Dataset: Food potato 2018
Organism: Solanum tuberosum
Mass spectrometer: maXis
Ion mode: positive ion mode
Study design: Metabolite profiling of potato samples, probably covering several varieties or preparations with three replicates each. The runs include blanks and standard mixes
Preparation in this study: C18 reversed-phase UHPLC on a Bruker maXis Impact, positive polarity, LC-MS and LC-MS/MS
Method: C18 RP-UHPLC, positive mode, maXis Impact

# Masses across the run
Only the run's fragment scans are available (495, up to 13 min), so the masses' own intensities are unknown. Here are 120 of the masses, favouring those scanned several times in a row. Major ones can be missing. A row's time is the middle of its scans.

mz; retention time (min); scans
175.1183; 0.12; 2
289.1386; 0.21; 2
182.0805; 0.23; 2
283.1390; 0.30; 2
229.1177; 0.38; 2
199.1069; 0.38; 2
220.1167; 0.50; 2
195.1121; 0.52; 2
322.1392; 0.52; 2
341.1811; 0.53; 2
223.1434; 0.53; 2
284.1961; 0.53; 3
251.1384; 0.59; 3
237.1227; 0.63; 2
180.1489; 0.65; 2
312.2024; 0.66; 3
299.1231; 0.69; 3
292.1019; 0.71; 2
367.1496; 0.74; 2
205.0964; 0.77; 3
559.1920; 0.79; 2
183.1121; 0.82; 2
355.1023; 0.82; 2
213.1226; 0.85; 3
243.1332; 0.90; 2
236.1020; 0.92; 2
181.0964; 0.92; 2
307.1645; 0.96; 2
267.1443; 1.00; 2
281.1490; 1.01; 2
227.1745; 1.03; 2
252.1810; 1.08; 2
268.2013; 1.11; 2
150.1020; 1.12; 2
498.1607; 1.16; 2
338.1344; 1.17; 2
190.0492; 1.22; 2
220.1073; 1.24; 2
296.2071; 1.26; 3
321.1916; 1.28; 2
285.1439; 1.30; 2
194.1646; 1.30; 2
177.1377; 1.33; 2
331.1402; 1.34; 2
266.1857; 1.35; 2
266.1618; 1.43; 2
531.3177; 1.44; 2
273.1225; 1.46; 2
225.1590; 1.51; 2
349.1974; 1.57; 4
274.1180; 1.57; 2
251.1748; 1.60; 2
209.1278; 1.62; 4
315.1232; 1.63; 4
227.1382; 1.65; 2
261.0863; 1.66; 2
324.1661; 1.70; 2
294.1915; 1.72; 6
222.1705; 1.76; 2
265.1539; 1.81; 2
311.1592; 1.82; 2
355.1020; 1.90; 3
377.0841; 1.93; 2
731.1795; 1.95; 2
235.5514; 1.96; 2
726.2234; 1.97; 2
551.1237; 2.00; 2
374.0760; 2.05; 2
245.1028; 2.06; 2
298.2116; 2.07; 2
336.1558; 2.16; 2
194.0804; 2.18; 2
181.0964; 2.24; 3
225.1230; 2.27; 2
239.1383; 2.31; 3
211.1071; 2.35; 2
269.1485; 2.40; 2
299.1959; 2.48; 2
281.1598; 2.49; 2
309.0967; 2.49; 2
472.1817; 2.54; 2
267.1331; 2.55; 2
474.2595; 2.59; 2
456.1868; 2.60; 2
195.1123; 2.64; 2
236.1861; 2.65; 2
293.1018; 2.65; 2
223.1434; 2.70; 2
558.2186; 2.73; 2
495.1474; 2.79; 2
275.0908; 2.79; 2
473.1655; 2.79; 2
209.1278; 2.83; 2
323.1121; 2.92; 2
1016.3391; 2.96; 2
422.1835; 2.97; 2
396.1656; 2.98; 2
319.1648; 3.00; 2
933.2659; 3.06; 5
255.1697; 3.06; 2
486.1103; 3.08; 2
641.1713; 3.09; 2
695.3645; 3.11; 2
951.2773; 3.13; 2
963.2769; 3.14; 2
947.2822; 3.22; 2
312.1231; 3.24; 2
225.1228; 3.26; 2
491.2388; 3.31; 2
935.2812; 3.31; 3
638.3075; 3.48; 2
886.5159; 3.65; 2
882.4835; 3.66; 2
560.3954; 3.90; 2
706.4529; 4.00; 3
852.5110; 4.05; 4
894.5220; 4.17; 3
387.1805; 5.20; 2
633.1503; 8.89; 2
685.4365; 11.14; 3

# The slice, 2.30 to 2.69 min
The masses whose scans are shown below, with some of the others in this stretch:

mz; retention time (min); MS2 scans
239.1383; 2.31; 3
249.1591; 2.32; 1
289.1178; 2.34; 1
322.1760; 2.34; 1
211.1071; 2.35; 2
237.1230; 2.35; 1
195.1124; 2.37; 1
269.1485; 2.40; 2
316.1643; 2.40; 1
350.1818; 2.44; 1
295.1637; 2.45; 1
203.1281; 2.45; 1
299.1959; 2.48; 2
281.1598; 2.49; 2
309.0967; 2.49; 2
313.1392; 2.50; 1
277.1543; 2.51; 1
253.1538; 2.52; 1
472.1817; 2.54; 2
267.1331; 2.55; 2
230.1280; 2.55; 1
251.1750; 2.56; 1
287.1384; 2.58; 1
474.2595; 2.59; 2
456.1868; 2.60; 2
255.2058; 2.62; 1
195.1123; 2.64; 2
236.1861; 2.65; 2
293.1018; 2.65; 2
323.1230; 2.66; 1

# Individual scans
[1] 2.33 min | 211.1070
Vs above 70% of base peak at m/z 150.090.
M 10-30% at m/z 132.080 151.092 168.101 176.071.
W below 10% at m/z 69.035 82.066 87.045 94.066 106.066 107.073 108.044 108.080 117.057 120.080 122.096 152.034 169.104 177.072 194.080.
Likely formula C10H14N2O3 ([M+H]+, ion C10H15N2O3+). (p = 1.00).
Peaks:
- 82.066 C5H8N+
- 87.045 C4H7O2+
- 94.066 C6H8N+
- 108.044 C6H6NO+
- 122.096 C8H12N+
- 132.080 C9H10N+
- 150.090 C9H12NO+
- 168.101 C9H14NO2+
- 176.071 C10H10NO2+
- 194.080 C10H12NO3+

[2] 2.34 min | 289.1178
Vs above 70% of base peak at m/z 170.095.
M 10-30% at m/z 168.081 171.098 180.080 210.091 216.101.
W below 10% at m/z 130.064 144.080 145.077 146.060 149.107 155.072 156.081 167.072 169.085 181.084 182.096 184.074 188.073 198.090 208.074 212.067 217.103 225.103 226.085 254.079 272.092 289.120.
Likely formula C15H16N2O4 ([M+H]+, ion C15H17N2O4+). (p = 0.98).
Structure candidates for C15H16N2O4 [M+H]+, most likely first:
- O=C(O)CCC1NC(C(=O)O)Cc2c1[nH]c1ccccc21, p=0.49
- O=C(O)CCC1(C(=O)O)NCCc2c1[nH]c1ccccc21, p=0.09
- none of these, p=0.42
Peaks:
- 130.064 C9H8N+
- 145.077 C9H9N2+
- 146.060 C9H8NO+
- 156.081 C11H10N+
- 168.081 C12H10N+
- 170.095 C12H12N+
- 180.080 C13H10N+
- 182.096 C13H12N+
- 198.090 C13H12NO+
- 208.074 C14H10NO+
- 210.091 C14H12NO+
- 216.101 C13H14NO2+
- 225.103 C14H13N2O+
- 226.085 C14H12NO2+
- 272.092 C15H14NO4+
- 289.120 precursor

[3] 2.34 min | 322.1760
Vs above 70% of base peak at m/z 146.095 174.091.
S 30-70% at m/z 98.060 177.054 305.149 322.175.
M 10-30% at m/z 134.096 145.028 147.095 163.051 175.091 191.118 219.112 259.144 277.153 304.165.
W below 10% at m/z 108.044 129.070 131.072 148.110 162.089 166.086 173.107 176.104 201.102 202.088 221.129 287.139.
Likely formula C16H23N3O4 ([M+H]+, ion C16H24N3O4+). (p = 0.75).
Peaks:
- 98.060 C5H8NO+
- 108.044 C6H6NO+
- 129.070 C10H9+
- 134.096 C9H12N+
- 145.028 C9H5O2+
- 146.095 C10H12N+
- 148.110 C10H14N+
- 163.051 C8H7N2O2+
- 166.086 C9H12NO2+
- 173.107 C11H13N2+
- 174.091 C11H12NO+
- 177.054 C10H9O3+
- 191.118 C11H15N2O+
- 201.102 C12H13N2O+
- 219.112 C12H15N2O2+
- 221.129 C12H17N2O2+
- 259.144 C15H19N2O2+
- 277.153 C15H21N2O3+
- 287.139 C16H19N2O3+
- 304.165 C16H22N3O3+
- 305.149 C16H21N2O4+
- 322.175 precursor

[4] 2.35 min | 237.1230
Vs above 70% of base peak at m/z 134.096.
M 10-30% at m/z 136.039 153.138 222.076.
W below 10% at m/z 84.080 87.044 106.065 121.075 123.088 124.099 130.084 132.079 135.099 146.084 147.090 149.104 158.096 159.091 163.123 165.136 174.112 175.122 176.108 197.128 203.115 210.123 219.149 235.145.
Likely formula C12H16N2O3 ([M+H]+, ion C12H17N2O3+). (p = 0.72).
Peaks:
- 84.080 C5H10N+
- 134.096 C9H12N+
- 136.039 C7H6NO2+
- 147.090 C9H11N2+
- 153.138 C9H17N2+
- 163.123 C10H15N2+
- 176.108 C11H14NO+

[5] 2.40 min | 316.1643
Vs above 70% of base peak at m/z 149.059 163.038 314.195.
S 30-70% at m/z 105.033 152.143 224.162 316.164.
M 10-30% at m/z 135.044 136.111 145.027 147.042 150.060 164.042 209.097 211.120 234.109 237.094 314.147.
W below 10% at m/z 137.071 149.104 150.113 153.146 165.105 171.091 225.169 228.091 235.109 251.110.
Low-mass fragments fit 152.143 C10H18N+, 136.111 C9H14N+. Formula: undetermined. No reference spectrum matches.

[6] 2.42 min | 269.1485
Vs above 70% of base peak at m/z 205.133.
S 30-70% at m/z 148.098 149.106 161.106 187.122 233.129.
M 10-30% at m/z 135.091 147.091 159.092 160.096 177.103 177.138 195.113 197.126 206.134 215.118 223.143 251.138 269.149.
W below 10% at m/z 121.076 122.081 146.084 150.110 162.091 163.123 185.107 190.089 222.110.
Likely formula C13H20N2O4 ([M+H]+, ion C13H21N2O4+). (p = 0.95).
Peaks:
- 121.076 C7H9N2+
- 122.081 C4H12NO3+
- 135.091 C8H11N2+
- 147.091 C9H11N2+
- 148.098 C6H14NO3+
- 149.106 C9H13N2+
- 159.092 C10H11N2+
- 160.096 C7H14NO3+
- 161.106 C10H13N2+
- 162.091 C10H12NO+
- 163.123 C10H15N2+
- 177.138 C11H17N2+
- 185.107 C12H13N2+
- 187.122 C12H15N2+
- 195.113 C10H15N2O2+
- 197.126 C10H17N2O2+
- 205.133 C12H17N2O+
- 215.118 C13H15N2O+
- 222.110 C12H16NO3+
- 223.143 C12H19N2O2+
- 233.129 C13H17N2O2+
- 251.138 C13H19N2O3+
- 269.149 precursor

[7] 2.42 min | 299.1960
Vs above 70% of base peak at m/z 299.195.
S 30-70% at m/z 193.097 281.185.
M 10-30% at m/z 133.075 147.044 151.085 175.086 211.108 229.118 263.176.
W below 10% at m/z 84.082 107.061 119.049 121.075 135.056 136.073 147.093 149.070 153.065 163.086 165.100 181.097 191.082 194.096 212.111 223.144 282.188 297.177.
Best ion formula, uncertain: C15H27N2O4+. (p = 0.59).
Peaks:
- 107.061 C6H7N2+
- 119.049 C8H7O+
- 121.075 C7H9N2+
- 133.075 C8H9N2+
- 147.044 C9H7O2+
- 149.070 C8H9N2O+
- 151.085 C8H11N2O+
- 153.065 C7H9N2O2+
- 163.086 C9H11N2O+
- 181.097 C9H13N2O2+
- 211.108 C10H15N2O3+
- 223.144 C12H19N2O2+
- 229.118 C10H17N2O4+
- 263.176 C15H23N2O2+
- 281.185 C15H25N2O3+
- 299.195 precursor

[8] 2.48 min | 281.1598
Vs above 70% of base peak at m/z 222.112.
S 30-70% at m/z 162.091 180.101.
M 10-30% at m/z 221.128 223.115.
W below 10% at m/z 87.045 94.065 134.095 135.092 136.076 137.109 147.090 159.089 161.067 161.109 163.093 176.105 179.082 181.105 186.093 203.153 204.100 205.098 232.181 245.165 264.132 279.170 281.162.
Ranked ion formulas (unconfirmed): C13H21N4O3+ 0.84. Top candidate: [M+H]+ of C13H20N4O3. Assuming C13H21N4O3+: assigned product ions: 222.112 C12H16NO3+, 221.128 C12H17N2O2+, 180.101 C10H14NO2+, 162.091 C10H12NO+, 134.095 C9H12N+. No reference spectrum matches.

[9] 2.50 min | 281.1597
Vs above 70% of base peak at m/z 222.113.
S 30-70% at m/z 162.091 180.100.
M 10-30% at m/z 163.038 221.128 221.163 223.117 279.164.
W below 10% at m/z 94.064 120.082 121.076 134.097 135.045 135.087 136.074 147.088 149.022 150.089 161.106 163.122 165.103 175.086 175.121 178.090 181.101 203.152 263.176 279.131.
Formula only (level 4): C13H20N4O3, [M+H]+.
Peaks:
- 94.064 C6H8N+
- 121.076 C7H9N2+
- 134.097 C9H12N+
- 149.022 C8H5O3+
- 161.106 C10H13N2+
- 162.091 C10H12NO+
- 163.038 C9H7O3+
- 163.122 C10H15N2+
- 175.086 C10H11N2O+
- 175.121 C11H15N2+
- 180.100 C10H14NO2+
- 221.128 C12H17N2O2+
- 222.113 C12H16NO3+

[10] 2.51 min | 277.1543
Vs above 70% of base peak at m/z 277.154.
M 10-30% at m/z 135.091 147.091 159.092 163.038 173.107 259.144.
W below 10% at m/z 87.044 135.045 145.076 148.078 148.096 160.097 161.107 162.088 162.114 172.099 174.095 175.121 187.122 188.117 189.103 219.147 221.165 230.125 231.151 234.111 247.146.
Likely formula C15H20N2O3 ([M+H]+, ion C15H21N2O3+). (p = 0.83).
Peaks:
- 87.044 C4H7O2+
- 135.091 C8H11N2+
- 145.076 C9H9N2+
- 147.091 C9H11N2+
- 159.092 C10H11N2+
- 160.097 C7H14NO3+
- 161.107 C10H13N2+
- 163.038 C9H7O3+
- 173.107 C11H13N2+
- 175.121 C11H15N2+
- 187.122 C12H15N2+
- 189.103 C11H13N2O+
- 219.147 C13H19N2O+
- 221.165 C13H21N2O+
- 234.111 C13H16NO3+
- 259.144 C15H19N2O2+
- 277.154 precursor

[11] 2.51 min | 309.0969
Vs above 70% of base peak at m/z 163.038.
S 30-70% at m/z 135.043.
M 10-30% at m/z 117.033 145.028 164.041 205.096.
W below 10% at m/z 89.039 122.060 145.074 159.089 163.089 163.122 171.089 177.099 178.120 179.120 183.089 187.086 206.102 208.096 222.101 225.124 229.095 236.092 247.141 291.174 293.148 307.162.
Best ion formula, uncertain: C15H17O7+. This scan alone may not settle the call. (p = 0.76).
Peaks:
- 89.039 C7H5+
- 117.033 C8H5O+
- 135.043 C8H7O2+
- 145.028 C9H5O2+
- 163.038 C9H7O3+

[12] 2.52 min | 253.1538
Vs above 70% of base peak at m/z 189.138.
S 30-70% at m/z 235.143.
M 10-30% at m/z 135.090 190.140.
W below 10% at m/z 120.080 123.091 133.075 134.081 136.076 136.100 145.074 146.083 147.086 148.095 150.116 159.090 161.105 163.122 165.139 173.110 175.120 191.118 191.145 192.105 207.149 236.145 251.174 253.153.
Likely formula C13H20N2O3 ([M+H]+, ion C13H21N2O3+). (p = 0.95).
Peaks:
- 133.075 C8H9N2+
- 135.090 C8H11N2+
- 189.138 C12H17N2+
- 235.143 C13H19N2O2+
- 253.153 precursor

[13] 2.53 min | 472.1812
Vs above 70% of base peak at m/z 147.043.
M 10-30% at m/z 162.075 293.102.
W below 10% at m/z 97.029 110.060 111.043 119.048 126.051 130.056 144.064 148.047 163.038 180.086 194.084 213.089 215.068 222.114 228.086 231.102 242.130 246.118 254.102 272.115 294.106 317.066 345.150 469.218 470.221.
Composition C21H30NO11+; not identified further. (p = 0.96).
Peaks:
- 144.064 C6H10NO3+
- 147.043 C9H7O2+
- 162.075 C6H12NO4+
- 163.038 C9H7O3+
- 293.102 C15H17O6+

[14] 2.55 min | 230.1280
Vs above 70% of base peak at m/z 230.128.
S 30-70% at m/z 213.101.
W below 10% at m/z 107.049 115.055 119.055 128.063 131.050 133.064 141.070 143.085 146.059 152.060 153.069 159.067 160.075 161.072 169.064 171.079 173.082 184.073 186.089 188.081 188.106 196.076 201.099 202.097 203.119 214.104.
Composition C13H16N3O+; not identified further. (p = 0.98).
Peaks:
- 107.049 C7H7O+
- 115.055 C9H7+
- 146.059 C9H8NO+
- 153.069 C12H9+
- 160.075 C10H10NO+
- 169.064 C12H9O+
- 171.079 C12H11O+
- 186.089 C12H12NO+
- 188.081 C10H10N3O+
- 188.106 C12H14NO+
- 203.119 C12H15N2O+
- 213.101 C13H13N2O+
- 230.128 precursor

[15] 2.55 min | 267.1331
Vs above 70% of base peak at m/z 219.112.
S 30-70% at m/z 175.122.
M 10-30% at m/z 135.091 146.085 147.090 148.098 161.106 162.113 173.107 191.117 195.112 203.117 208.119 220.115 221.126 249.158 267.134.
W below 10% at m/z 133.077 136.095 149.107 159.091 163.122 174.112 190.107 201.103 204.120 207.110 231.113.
Likely formula C13H18N2O4 ([M+H]+, ion C13H19N2O4+). (p = 0.82). Likely class: Diazines.
Peaks:
- 133.077 C8H9N2+
- 135.091 C8H11N2+
- 147.090 C9H11N2+
- 149.107 C9H13N2+
- 159.091 C10H11N2+
- 161.106 C10H13N2+
- 163.122 C10H15N2+
- 173.107 C11H13N2+
- 174.112 C8H16NO3+
- 175.122 C11H15N2+
- 190.107 C8H16NO4+
- 191.117 C11H15N2O+
- 195.112 C10H15N2O2+
- 203.117 C12H15N2O+
- 207.110 C11H15N2O2+
- 219.112 C12H15N2O2+
- 221.126 C12H17N2O2+
- 231.113 C13H15N2O2+
- 267.134 precursor

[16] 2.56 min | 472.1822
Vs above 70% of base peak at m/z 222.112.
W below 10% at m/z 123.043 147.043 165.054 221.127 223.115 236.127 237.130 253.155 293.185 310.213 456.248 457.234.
Composition C21H30NO11+; not identified further. This scan alone may not settle the call. (p = 0.94).
Peaks:
- 123.043 C7H7O2+
- 165.054 C9H9O3+
- 222.112 C12H16NO3+
- 236.127 C13H18NO3+

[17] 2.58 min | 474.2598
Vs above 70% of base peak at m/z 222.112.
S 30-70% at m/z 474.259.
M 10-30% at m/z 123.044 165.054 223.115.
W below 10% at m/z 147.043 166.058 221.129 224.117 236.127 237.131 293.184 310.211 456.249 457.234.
Likely Di-dihydrocaffeoyl spermidine, O=C(CCc1ccc(O)c(O)c1)NCCCCNCCCNC(=O)CCc1ccc(O)c(O)c1 (C25H35N3O6, [M+H]+). (p = 0.80). Likely class: Phenols.
Structure candidates for C25H35N3O6 [M+H]+, most likely first:
- Di-dihydrocaffeoyl spermidine, O=C(CCc1ccc(O)c(O)c1)NCCCCNCCCNC(=O)CCc1ccc(O)c(O)c1, p=0.80
- NCCCCN(CCCNC(=O)CCc1ccc(O)c(O)c1)C(=O)CCc1ccc(O)c(O)c1, p=0.06
- NCCCNCCCCN(C(=O)CCc1ccc(O)c(O)c1)C(=O)CCc1ccc(O)c(O)c1, p=0.03
- NCCCN(CCCCNC(=O)CCc1ccc(O)c(O)c1)C(=O)CCc1ccc(O)c(O)c1, p=0.03
- none of these, p=0.08
Peaks:
- 123.044 C7H7O2+ (piece *Cc1ccc(O)c(O)c1)
- 165.054 C9H9O3+ (piece *C(=O)CCc1ccc(O)c(O)c1)
- 222.112 C12H16NO3+ (piece *CCCNC(=O)CCc1ccc(O)c(O)c1)
- 236.127 C13H18NO3+ (piece *CCCCNC(=O)CCc1ccc(O)c(O)c1)
- 293.184 C16H25N2O3+
- 474.259 precursor

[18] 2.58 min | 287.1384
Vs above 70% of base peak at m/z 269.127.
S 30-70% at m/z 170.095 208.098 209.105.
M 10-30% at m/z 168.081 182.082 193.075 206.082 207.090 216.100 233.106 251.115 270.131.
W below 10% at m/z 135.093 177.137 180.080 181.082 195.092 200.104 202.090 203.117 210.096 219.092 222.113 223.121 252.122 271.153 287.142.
Likely formula C16H18N2O3 ([M+H]+, ion C16H19N2O3+). (p = 0.95). Likely class: Harmala alkaloids.
Structure candidates for C16H18N2O3 [M+H]+, most likely first:
- 5-(9H-pyrido[3,4-b]indol-1-yl)pentane-1,2,5-triol, OCC(O)CCC(O)c1nccc2c1[nH]c1ccccc12 (in silico), p=0.07
- CC(C(O)CO)C(O)c1nccc2c1[nH]c1ccccc12 (in silico), p=0.05
- OCC(O)C(O)CCc1nccc2c1[nH]c1ccccc12 (in silico), p=0.03
- none of these, p=0.85
Peaks:
- 168.081 C12H10N+
- 170.095 C12H12N+
- 180.080 C13H10N+
- 193.075 C13H9N2+
- 195.092 C13H11N2+
- 203.117 C12H15N2O+
- 207.090 C14H11N2+
- 209.105 C14H13N2+
- 216.100 C13H14NO2+
- 219.092 C15H11N2+
- 222.113 C12H16NO3+
- 223.121 C15H15N2+
- 233.106 C16H13N2+
- 251.115 C16H15N2O+
- 269.127 C16H17N2O2+

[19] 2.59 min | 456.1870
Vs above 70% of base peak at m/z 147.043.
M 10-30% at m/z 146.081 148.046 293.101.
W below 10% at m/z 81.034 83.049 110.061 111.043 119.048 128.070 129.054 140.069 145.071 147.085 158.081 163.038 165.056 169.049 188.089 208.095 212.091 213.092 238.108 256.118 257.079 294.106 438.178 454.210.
Likely formula C21H29NO10 ([M+H]+, ion C21H30NO10+). (p = 0.74).
Peaks:
- 119.048 C8H7O+
- 128.070 C6H10NO2+
- 129.054 C6H9O3+
- 146.081 C6H12NO3+
- 147.043 C9H7O2+
- 212.091 C10H14NO4+
- 293.101 C15H17O6+

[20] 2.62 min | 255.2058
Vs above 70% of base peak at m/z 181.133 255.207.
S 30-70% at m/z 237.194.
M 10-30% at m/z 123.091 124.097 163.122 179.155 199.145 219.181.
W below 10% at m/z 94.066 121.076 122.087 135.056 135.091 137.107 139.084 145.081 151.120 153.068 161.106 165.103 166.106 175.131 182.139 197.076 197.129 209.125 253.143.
Composition C14H27N2O2+; not identified further. (p = 0.93).
Peaks:
- 94.066 C6H8N+
- 121.076 C7H9N2+
- 123.091 C7H11N2+
- 135.091 C8H11N2+
- 137.107 C8H13N2+
- 181.133 C10H17N2O+
- 197.129 C10H17N2O2+
- 199.145 C10H19N2O2+
- 237.194 C14H25N2O+
- 255.207 precursor

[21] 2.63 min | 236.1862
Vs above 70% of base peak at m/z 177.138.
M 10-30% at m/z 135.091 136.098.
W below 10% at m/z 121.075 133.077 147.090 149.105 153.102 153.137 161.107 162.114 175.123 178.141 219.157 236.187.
Likely formula C12H21N5 ([M+H]+, ion C12H22N5+). (p = 0.98).
Peaks:
- 135.091 C8H11N2+
- 177.138 C11H17N2+
- 236.187 precursor

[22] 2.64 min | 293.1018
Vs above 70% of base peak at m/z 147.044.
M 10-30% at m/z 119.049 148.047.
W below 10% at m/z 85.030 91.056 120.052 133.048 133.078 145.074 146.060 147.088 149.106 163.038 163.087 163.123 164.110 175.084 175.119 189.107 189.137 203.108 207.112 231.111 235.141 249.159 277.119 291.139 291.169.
Likely formula C15H16O6 ([M+H]+, ion C15H17O6+). (p = 0.83). Likely class: Cinnamic acids and derivatives.
Peaks:
- 119.049 C8H7O+
- 147.044 C9H7O2+
- 163.038 C9H7O3+

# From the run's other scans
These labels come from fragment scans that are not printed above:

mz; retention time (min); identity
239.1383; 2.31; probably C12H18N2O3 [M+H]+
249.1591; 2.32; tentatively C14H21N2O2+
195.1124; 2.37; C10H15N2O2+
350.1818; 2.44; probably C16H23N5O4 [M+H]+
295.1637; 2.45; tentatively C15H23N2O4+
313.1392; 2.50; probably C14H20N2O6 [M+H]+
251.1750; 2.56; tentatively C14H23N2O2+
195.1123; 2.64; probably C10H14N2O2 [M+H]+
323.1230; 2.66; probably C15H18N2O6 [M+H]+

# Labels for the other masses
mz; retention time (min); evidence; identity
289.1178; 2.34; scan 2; probably C15H16N2O4 [M+H]+
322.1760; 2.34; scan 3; probably C16H23N3O4 [M+H]+
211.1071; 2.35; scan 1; probably C10H14N2O3 [M+H]+
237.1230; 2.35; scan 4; probably C12H16N2O3 [M+H]+
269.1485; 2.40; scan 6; probably C13H20N2O4 [M+H]+
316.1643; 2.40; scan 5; unlabelled
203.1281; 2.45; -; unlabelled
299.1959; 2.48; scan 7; tentatively C15H27N2O4+
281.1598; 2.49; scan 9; probably C13H20N4O3 [M+H]+
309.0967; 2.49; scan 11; tentatively C15H17O7+
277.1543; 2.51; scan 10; probably C15H20N2O3 [M+H]+
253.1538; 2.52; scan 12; probably C13H20N2O3 [M+H]+
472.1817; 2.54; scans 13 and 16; C21H30NO11+
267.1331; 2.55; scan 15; probably C13H18N2O4 [M+H]+
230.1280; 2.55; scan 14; C13H16N3O+
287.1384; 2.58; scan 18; probably C16H18N2O3 [M+H]+
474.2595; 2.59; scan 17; likely Di-dihydrocaffeoyl spermidine, C25H35N3O6 [M+H]+
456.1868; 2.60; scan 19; probably C21H29NO10 [M+H]+
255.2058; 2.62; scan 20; C14H27N2O2+
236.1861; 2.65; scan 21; probably C12H21N5 [M+H]+
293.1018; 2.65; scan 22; probably C15H16O6 [M+H]+